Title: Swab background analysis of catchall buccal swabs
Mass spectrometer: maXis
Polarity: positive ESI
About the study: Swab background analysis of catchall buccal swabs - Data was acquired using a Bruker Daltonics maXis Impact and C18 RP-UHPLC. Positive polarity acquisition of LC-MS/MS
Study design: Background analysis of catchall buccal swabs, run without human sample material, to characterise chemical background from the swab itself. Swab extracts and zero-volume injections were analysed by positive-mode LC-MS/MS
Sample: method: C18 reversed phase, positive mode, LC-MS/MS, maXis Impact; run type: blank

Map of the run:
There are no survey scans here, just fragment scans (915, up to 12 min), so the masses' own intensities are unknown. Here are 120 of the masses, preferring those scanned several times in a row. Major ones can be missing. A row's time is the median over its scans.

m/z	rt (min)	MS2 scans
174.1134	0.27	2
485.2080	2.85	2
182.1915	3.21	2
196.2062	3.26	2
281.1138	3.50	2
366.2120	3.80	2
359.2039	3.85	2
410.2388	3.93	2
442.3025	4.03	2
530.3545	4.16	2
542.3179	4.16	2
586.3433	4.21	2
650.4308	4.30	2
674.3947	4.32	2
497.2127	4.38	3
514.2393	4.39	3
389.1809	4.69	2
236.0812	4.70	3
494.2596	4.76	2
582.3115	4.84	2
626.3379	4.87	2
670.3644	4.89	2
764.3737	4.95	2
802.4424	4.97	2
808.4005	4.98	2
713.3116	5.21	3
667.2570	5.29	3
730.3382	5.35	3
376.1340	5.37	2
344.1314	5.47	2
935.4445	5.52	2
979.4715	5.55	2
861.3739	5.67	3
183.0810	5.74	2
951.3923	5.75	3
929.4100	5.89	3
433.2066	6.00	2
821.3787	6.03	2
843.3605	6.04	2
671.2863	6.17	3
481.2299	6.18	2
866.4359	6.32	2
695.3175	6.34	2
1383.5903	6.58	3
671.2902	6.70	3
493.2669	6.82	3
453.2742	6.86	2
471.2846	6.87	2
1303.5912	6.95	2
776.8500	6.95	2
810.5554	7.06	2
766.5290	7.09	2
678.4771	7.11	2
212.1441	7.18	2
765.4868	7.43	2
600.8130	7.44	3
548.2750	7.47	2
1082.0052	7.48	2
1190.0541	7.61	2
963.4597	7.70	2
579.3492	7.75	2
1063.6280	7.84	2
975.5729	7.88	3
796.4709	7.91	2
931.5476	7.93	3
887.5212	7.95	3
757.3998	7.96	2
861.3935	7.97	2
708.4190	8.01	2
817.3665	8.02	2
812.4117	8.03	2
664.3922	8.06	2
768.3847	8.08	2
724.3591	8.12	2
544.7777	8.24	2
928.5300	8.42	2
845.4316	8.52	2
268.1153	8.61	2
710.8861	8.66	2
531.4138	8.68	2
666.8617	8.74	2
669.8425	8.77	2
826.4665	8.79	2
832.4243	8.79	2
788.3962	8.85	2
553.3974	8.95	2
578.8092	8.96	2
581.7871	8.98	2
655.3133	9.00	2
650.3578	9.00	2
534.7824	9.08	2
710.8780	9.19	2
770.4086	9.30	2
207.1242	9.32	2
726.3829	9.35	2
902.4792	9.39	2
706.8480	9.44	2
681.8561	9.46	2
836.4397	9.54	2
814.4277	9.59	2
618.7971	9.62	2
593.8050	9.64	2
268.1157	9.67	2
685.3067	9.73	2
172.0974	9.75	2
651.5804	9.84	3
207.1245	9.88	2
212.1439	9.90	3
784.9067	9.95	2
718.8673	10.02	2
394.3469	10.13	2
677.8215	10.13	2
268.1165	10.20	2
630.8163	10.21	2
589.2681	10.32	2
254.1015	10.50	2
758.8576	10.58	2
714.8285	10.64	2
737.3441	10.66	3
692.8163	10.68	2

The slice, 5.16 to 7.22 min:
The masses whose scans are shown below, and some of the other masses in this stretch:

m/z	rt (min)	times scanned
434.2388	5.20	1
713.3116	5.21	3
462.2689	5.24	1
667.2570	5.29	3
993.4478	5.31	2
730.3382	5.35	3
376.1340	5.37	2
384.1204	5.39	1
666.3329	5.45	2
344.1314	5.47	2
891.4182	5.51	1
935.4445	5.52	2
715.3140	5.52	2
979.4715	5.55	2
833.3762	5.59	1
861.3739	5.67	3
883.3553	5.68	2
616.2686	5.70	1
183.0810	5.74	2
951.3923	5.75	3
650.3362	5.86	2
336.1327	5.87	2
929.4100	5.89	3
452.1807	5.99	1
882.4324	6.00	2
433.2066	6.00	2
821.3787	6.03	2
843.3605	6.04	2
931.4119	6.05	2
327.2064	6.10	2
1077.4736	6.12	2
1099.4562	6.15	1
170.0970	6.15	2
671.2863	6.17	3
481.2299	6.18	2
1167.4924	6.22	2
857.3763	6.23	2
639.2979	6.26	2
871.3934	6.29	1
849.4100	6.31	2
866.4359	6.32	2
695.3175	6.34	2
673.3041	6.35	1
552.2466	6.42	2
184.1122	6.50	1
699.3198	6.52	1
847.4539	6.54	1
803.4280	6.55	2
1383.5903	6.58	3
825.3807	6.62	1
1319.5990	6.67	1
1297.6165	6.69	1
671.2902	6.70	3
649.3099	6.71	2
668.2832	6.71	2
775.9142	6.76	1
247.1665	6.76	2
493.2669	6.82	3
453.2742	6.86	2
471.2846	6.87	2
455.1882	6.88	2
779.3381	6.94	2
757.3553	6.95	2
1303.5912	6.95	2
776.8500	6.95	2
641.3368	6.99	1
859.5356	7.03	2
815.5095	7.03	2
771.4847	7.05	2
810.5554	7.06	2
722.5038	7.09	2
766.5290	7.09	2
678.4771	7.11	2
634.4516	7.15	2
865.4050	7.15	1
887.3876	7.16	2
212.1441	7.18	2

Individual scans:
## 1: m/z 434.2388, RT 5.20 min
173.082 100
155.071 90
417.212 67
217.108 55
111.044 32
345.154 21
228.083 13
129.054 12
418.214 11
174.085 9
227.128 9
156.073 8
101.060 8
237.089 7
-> Fragment formulas: 417.212 C20H33O9+, 217.108 C10H17O5+, 173.082 C8H13O4+, 155.071 C8H11O3+. C20H36NO9+; most likely C20H32O9 as [M+NH4]+. No structure assigned.
Ranked candidates for C20H32O9 [M+NH4]+:
  0.15 O=C1CCCCC(=O)OCCOCCOC(=O)CCCCC(=O)OCCCCO1 (in silico)
  0.85 none of these

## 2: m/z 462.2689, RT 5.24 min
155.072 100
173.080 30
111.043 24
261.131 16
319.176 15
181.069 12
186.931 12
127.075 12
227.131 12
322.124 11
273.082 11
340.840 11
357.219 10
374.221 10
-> Ranked ion formulas (unconfirmed): C22H40NO9+ 0.25.

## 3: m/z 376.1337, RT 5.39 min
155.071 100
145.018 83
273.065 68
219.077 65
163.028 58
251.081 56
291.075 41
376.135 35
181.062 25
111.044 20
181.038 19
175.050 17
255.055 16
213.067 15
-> Ranked ion formulas (unconfirmed): C19H23NO5P+ 0.11.

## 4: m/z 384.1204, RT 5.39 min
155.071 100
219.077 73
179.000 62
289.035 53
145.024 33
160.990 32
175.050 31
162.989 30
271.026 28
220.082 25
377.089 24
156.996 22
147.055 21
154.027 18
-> Ranked ion formulas (unconfirmed): C16H22N3O6S+ 0.15.

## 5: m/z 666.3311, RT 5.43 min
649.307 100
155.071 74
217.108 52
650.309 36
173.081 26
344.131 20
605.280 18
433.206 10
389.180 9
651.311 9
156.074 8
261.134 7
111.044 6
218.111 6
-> Fragments: 649.307 C30H49O15+, 155.071 C8H11O3+. The ion is C30H52NO15+. Class: Carboxylic acids and derivatives.

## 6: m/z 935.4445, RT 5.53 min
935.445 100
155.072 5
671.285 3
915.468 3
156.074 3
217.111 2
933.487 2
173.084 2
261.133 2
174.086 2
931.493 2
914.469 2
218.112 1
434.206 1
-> Small ions: 174.086 C6H12N3O3+.

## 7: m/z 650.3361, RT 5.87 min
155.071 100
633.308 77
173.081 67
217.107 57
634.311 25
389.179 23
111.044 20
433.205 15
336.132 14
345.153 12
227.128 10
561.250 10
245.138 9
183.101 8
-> Assigned product ions: 633.308 C30H49O14+, 155.071 C8H11O3+. C30H52NO14+; most likely C30H48O14 as [M+NH4]+. No structure assigned. Class: Carboxylic acids and derivatives.

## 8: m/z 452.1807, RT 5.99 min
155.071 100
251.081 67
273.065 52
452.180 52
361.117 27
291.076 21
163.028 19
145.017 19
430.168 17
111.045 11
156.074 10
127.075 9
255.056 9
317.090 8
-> Ranked ion formulas (unconfirmed): C24H26N3O6+ 0.15. Mass differences fit C3H9NO2 to 361.117.

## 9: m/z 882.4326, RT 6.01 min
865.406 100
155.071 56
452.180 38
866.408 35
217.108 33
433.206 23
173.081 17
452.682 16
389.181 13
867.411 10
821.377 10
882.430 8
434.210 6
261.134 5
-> Assigned ions: 865.406 C40H65O20+, 452.180 C18H30NO12+, 217.108 C10H17O5+, 155.071 C8H11O3+. Tentative composition C40H68NO20+.

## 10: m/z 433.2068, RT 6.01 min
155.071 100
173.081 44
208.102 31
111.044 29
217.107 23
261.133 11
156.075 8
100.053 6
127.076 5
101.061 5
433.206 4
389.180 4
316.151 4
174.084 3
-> Fragment formulas: 217.107 C10H17O5+, 173.081 C8H13O4+, 155.071 C8H11O3+, 111.044 C6H7O2+. Tentatively 1,4,7,14,17,20-hexaoxacyclohexacosane-8,13,21,26-tetrone, O=C1CCCCC(=O)OCCOCCOC(=O)CCCCC(=O)OCCOCCO1 or a related isomer (C20H32O10, [M+H]+). Class: Carboxylic acids and derivatives.
Ranked candidates for C20H32O10 [M+H]+:
  0.38 1,4,7,14,17,20-hexaoxacyclohexacosane-8,13,21,26-tetrone, O=C1CCCCC(=O)OCCOCCOC(=O)CCCCC(=O)OCCOCCO1
  0.62 none of these

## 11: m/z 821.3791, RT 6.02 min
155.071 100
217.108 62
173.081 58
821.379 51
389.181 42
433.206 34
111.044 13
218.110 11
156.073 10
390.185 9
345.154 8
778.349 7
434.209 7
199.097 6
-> Assigned ions: 389.181 C18H29O9+, 217.108 C10H17O5+, 173.081 C8H13O4+, 155.071 C8H11O3+. Tentative composition C38H61O19+.
Ranked candidates for C38H60O19 [M+H]+:
  0.18 O=C1CCCCC(=O)OCCOCCOC(=O)CCCCC(=O)OCCOC(=O)CCCCC(=O)OCCOCCOC(=O)CCCCC(=O)OCCOCCO1 (in silico)
  0.82 none of these

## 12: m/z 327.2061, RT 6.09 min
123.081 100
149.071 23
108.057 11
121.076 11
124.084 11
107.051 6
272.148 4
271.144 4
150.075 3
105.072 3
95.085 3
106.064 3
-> Peaks explained: 149.071 C8H9N2O+, 123.081 C8H11O+, 121.076 C7H9N2+. C20H27N2O2+; most likely C20H26N2O2 as [M+H]+. No structure assigned. Class: Benzene and substituted derivatives.

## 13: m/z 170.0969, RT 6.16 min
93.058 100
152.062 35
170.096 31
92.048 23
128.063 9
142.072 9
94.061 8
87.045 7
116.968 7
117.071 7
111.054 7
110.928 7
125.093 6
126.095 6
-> The ion is C12H12N+. Class: Benzene and substituted derivatives. A better scan would help confirm this.

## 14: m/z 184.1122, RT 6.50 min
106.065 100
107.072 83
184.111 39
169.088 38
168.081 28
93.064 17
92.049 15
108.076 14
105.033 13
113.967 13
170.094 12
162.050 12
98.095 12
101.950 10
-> Assigned product ions: 168.081 C12H10N+, 106.065 C7H8N+. C13H14N+; most likely C13H13N as [M+H]+. No structure assigned.
Ranked candidates for C13H13N [M+H]+:
  0.29 4-methyl-N-phenylaniline, Cc1ccc(Nc2ccccc2)cc1
  0.16 N-Methyldiphenylamine, CN(c1ccccc1)c1ccccc1
  0.06 3-Methyl-N-phenylaniline, Cc1cccc(Nc2ccccc2)c1
  0.49 none of these

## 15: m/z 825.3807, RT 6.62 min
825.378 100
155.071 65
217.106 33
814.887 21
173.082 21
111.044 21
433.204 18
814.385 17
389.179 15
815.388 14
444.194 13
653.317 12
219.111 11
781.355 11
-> Not annotated.

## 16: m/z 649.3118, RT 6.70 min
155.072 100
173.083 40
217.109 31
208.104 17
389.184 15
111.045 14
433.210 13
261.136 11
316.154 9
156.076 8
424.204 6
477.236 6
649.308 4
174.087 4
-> Assigned product ions: 173.083 C8H13O4+, 155.072 C8H11O3+. Tentative composition C30H49O15+.
Ranked candidates for C30H48O15 [M+H]+:
  0.22 O=C1CCCCC(=O)OCCOCCOC(=O)CCCCC(=O)OCCOCCOC(=O)CCCCC(=O)OCCOCCO1 (in silico)
  0.78 none of these

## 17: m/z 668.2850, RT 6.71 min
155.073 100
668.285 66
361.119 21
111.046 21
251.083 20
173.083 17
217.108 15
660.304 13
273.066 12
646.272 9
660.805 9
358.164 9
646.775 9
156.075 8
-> Ranked ion formulas (unconfirmed): C39H42NO9+ 0.12. Small ions: 111.046 C6H7O2+.

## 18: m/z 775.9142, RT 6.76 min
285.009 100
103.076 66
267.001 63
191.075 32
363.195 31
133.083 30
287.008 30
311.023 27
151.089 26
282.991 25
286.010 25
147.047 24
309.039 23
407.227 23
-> No confident match or formula.

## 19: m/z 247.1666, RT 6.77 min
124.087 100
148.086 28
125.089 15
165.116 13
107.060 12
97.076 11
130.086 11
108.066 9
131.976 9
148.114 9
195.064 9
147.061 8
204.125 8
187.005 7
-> Tentative composition C12H19N6+. A better scan would help confirm this.

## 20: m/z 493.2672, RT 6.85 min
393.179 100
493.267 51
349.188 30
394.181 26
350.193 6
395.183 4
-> C27H38N2NaO5+; most likely C27H38N2O5 as [M+Na]+. No structure assigned. Another ion of the same compound would help confirm this.

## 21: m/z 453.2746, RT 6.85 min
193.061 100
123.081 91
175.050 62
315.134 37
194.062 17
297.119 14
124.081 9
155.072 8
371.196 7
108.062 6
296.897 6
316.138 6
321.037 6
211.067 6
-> Tentative composition C27H37N2O4+.

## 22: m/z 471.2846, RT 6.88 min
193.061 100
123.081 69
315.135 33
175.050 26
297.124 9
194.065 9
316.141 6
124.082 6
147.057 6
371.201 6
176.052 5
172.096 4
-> Elutes with scan 20, and together they fit one molecule, C27H38N2O5, as [M+Na]+ there and [M+H]+ here. So this ion is probably C27H39N2O5+.

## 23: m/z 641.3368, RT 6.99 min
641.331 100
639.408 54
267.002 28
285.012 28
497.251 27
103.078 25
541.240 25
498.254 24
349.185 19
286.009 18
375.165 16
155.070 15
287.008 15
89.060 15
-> Small ions: 89.060 C4H9O2+. Often a marker: 89.060 (polyethylene glycol unit); isomers are possible.

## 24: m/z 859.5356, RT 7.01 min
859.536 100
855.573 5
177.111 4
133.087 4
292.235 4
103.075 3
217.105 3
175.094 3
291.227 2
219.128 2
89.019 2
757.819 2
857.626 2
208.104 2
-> Tentative composition C43H80NaO15+. Another ion of the same compound would help confirm this.

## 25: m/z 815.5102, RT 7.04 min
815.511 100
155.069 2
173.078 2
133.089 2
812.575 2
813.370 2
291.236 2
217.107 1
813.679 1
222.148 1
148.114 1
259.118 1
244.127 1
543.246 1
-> Tentatively CCCCCCCCCc1ccc(OCCOCCOCCOCCOCCOCCOCCOCCOCCOCCOCCOCCOCCO)cc1 (C41H76O14, [M+Na]+). Another ion of the same compound would help confirm this.

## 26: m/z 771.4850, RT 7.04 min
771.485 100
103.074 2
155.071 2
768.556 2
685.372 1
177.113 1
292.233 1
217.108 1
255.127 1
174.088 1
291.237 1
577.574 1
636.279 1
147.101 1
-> Tentative composition C39H72NaO13+. Another ion of the same compound would help confirm this.

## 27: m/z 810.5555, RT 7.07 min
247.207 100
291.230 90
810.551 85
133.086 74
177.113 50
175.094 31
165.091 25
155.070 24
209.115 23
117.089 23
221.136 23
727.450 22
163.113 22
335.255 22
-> Elutes with scan 25, and together they fit one molecule, C41H76O14, as [M+Na]+ there and [M+NH4]+ here. The ion is then C41H80NO14+.
Ranked candidates for C41H76O14 [M+NH4]+:
  0.18 CCCCCCCCCc1ccc(OCCOCCOCCOCCOCCOCCOCCOCCOCCOCCOCCOCCOCCO)cc1
  0.04 CCCCCC(C)(CC)c1ccc(OCCOCCOCCOCCOCCOCCOCCOCCOCCOCCOCCOCCOCCO)cc1
  0.78 none of these

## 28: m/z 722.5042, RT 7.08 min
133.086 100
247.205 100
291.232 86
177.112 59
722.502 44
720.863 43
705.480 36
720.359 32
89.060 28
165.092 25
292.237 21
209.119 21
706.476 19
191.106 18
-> Fragments: 247.205 C17H27O+, 133.086 C6H13O3+. Tentatively CCCCCCCCCc1ccc(OCCOCCOCCOCCOCCOCCOCCOCCOCCOCCOCCO)cc1 or a related isomer (C37H68O12, [M+NH4]+).
Ranked candidates for C37H68O12 [M+NH4]+:
  0.27 CCCCCCCCCc1ccc(OCCOCCOCCOCCOCCOCCOCCOCCOCCOCCOCCO)cc1
  0.14 CCCCCCC(C)(C)c1ccc(OCCOCCOCCOCCOCCOCCOCCOCCOCCOCCOCCO)cc1
  0.03 CCC(C)CCC(CC)c1ccc(OCCOCCOCCOCCOCCOCCOCCOCCOCCOCCOCCO)cc1
  0.56 none of these

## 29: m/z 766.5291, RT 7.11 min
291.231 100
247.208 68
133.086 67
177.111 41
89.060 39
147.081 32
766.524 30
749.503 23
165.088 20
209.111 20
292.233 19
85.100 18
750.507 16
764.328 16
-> Assigned product ions: 291.231 C19H31O2+, 247.208 C17H27O+. Tentatively CCCCCCCCCc1ccc(OCCOCCOCCOCCOCCOCCOCCOCCOCCOCCOCCOCCO)cc1 (C39H72O13, [M+NH4]+).
Ranked candidates for C39H72O13 [M+NH4]+:
  0.69 CCCCCCCCCc1ccc(OCCOCCOCCOCCOCCOCCOCCOCCOCCOCCOCCOCCO)cc1
  0.31 none of these

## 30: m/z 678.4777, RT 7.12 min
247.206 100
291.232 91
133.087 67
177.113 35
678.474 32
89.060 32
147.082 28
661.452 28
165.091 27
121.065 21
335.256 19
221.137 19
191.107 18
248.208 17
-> Peaks explained: 291.232 C19H31O2+, 247.206 C17H27O+, 133.087 C6H13O3+. Tentatively CCCCCCCCCc1ccc(OCCOCCOCCOCCOCCOCCOCCOCCOCCOCCO)cc1 or a related isomer (C35H64O11, [M+NH4]+).
Ranked candidates for C35H64O11 [M+NH4]+:
  0.27 CCCCCCCCCc1ccc(OCCOCCOCCOCCOCCOCCOCCOCCOCCOCCO)cc1
  0.16 CCCCCCC(C)(C)c1ccc(OCCOCCOCCOCCOCCOCCOCCOCCOCCOCCO)cc1
  0.04 CC(C)CC(C)CC(C)c1ccc(OCCOCCOCCOCCOCCOCCOCCOCCOCCOCCO)cc1
  0.53 none of these

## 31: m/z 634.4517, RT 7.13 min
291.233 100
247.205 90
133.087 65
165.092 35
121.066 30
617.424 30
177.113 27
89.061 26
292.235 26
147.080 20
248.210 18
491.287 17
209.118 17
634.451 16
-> Fragment formulas: 291.233 C19H31O2+, 247.205 C17H27O+, 165.092 C10H13O2+, 133.087 C6H13O3+. Tentatively Nonoxynol-9, CCCCCCCCCc1ccc(OCCOCCOCCOCCOCCOCCOCCOCCOCCO)cc1 (C33H60O10, [M+NH4]+). Class: Phenol ethers.
Ranked candidates for C33H60O10 [M+NH4]+:
  0.53 Nonoxynol-9, CCCCCCCCCc1ccc(OCCOCCOCCOCCOCCOCCOCCOCCOCCO)cc1
  0.07 CCC(C)CCC(CC)c1ccc(OCCOCCOCCOCCOCCOCCOCCOCCOCCO)cc1
  0.06 CCC(C)CC(C)(CC)c1ccc(OCCOCCOCCOCCOCCOCCOCCOCCOCCO)cc1
  0.05 CCCCCCC(C)(C)c1ccc(OCCOCCOCCOCCOCCOCCOCCOCCOCCO)cc1
  0.29 none of these

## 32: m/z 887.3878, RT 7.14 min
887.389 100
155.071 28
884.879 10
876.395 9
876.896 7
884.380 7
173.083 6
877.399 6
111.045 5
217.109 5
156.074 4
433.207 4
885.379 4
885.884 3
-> C40H64NaO20+; most likely C40H64O20 as [M+Na]+. No structure assigned. Another ion of the same compound would help confirm this.

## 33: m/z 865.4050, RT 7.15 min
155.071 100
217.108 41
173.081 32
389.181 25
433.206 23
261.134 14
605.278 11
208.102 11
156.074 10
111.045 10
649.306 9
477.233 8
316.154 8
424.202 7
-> Appears at about the same time as scan 32, and the two masses fit one molecule, C40H64O20, as [M+Na]+ there and [M+H]+ here. That would make the ion C40H65O20+.
Ranked candidates for C40H64O20 [M+H]+:
  0.20 O=C1CCCCC(=O)OCCOCCOC(=O)CCCCC(=O)OCCOCCOC(=O)CCCCC(=O)OCCOCCOC(=O)CCCCC(=O)OCCOCCO1 (in silico)
  0.80 none of these

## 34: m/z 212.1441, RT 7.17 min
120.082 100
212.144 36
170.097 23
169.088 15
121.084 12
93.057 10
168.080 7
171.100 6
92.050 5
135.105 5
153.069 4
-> Fragments: 170.097 C12H12N+, 168.080 C12H10N+, 153.069 C12H9+, 120.082 C8H10N+, 92.050 C6H6N+. Tentatively N-phenyl-4-propan-2-ylaniline, CC(C)c1ccc(Nc2ccccc2)cc1 (C15H17N, [M+H]+). Class: Benzene and substituted derivatives.
Ranked candidates for C15H17N [M+H]+:
  0.67 N-phenyl-4-propan-2-ylaniline, CC(C)c1ccc(Nc2ccccc2)cc1
  0.33 none of these

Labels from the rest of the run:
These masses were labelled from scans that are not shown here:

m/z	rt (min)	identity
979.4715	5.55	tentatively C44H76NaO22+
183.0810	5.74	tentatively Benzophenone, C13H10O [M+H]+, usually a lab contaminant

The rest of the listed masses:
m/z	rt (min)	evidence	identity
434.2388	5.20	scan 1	probably C20H32O9 [M+NH4]+
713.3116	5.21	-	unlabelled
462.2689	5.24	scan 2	unlabelled
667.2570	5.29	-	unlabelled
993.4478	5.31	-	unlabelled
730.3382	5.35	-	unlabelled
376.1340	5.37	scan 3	unlabelled
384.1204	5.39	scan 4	unlabelled
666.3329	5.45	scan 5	C30H52NO15+
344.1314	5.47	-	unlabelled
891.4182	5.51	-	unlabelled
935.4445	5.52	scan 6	unlabelled
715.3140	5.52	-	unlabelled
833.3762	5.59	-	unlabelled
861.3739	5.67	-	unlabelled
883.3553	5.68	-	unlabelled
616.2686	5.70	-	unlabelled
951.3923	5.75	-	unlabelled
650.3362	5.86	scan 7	probably C30H48O14 [M+NH4]+
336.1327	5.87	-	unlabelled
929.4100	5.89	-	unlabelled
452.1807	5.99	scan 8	unlabelled
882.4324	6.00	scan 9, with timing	probably [2M+NH4]+ of the molecule that gives 433.2066 (C20H32O10), usually a lab contaminant
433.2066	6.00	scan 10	tentatively 1,4,7,14,17,20-hexaoxacyclohexacosane-8,13,21,26-tetrone or an isomer, C20H32O10 [M+H]+, usually a lab contaminant
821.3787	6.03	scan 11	tentatively C38H61O19+
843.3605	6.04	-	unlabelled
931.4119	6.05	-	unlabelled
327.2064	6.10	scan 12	probably C20H26N2O2 [M+H]+
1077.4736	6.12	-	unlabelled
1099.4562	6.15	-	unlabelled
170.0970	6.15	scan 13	probably C12H12N+
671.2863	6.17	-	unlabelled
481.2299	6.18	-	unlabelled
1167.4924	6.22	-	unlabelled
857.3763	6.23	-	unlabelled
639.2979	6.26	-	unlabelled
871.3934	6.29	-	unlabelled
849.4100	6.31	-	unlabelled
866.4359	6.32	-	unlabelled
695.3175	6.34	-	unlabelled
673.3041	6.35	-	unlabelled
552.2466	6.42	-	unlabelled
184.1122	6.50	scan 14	probably C13H13N [M+H]+
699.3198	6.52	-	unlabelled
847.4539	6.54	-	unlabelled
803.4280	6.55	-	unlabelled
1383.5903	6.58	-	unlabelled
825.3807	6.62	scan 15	unlabelled
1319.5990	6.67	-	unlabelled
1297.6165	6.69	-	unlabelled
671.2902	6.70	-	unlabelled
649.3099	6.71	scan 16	tentatively C30H49O15+
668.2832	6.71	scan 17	unlabelled
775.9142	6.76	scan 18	unlabelled
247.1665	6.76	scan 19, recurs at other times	tentatively C12H19N6+ (perhaps background, or a peak's tail)
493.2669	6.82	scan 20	probably C27H38N2O5 [M+Na]+
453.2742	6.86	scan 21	tentatively C27H37N2O4+
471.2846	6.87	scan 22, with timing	probably [M+H]+ of the molecule that gives 493.2669 (C27H38N2O5)
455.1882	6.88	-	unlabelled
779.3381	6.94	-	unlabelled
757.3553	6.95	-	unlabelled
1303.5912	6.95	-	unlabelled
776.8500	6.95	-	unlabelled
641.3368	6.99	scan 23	unlabelled
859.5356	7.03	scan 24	tentatively C43H80NaO15+, in a PEG-type series, so probably a contaminant
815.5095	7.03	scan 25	tentatively CCCCCCCCCc1ccc(OCCOCCOCCOCCOCCOCCOCCOCCOCCOCCOCCOCCOCCO)cc1, C41H76O14 [M+Na]+, usually a lab contaminant
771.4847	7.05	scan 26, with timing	probably [M+Na]+ of the molecule that gives 766.5290 (C39H72O13), usually a lab contaminant
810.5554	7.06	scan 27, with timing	probably [M+NH4]+ of the molecule that gives 815.5095 (C41H76O14), usually a lab contaminant
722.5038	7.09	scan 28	tentatively CCCCCCCCCc1ccc(OCCOCCOCCOCCOCCOCCOCCOCCOCCOCCOCCO)cc1 or an isomer, C37H68O12 [M+NH4]+, usually a lab contaminant
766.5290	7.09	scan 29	tentatively CCCCCCCCCc1ccc(OCCOCCOCCOCCOCCOCCOCCOCCOCCOCCOCCOCCO)cc1, C39H72O13 [M+NH4]+, usually a lab contaminant
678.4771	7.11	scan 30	tentatively CCCCCCCCCc1ccc(OCCOCCOCCOCCOCCOCCOCCOCCOCCOCCO)cc1 or an isomer, C35H64O11 [M+NH4]+, usually a lab contaminant
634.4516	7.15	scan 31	tentatively Nonoxynol-9, C33H60O10 [M+NH4]+, usually a lab contaminant
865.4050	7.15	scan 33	probably C40H64O20 [M+H]+
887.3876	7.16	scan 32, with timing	probably [M+Na]+ of the molecule that gives 865.4050 (C40H64O20)
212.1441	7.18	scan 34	tentatively N-phenyl-4-propan-2-ylaniline, C15H17N [M+H]+, usually a lab contaminant

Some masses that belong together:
- At 6.00 min, 2 masses probably come from one molecule, tentatively 1,4,7,14,17,20-hexaoxacyclohexacosane-8,13,21,26-tetrone or an isomer (C20H32O10), usually a lab contaminant: 433.2066 [M+H]+ and 882.4324 [2M+NH4]+.
- At 6.82 min, 2 masses probably come from one molecule, C27H38N2O5: 493.2669 [M+Na]+ and 471.2846 [M+H]+.
- At 7.03 min, 2 masses probably come from one molecule, tentatively CCCCCCCCCc1ccc(OCCOCCOCCOCCOCCOCCOCCOCCOCCOCCOCCOCCOCCO)cc1 (C41H76O14), usually a lab contaminant: 815.5095 [M+Na]+ and 810.5554 [M+NH4]+.
- At 7.09 min, 2 masses probably come from one molecule, tentatively CCCCCCCCCc1ccc(OCCOCCOCCOCCOCCOCCOCCOCCOCCOCCOCCOCCO)cc1 (C39H72O13), usually a lab contaminant: 766.5290 [M+NH4]+ and 771.4847 [M+Na]+.
- At 7.15 min, 2 masses probably come from one molecule, C40H64O20: 865.4050 [M+H]+ and 887.3876 [M+Na]+.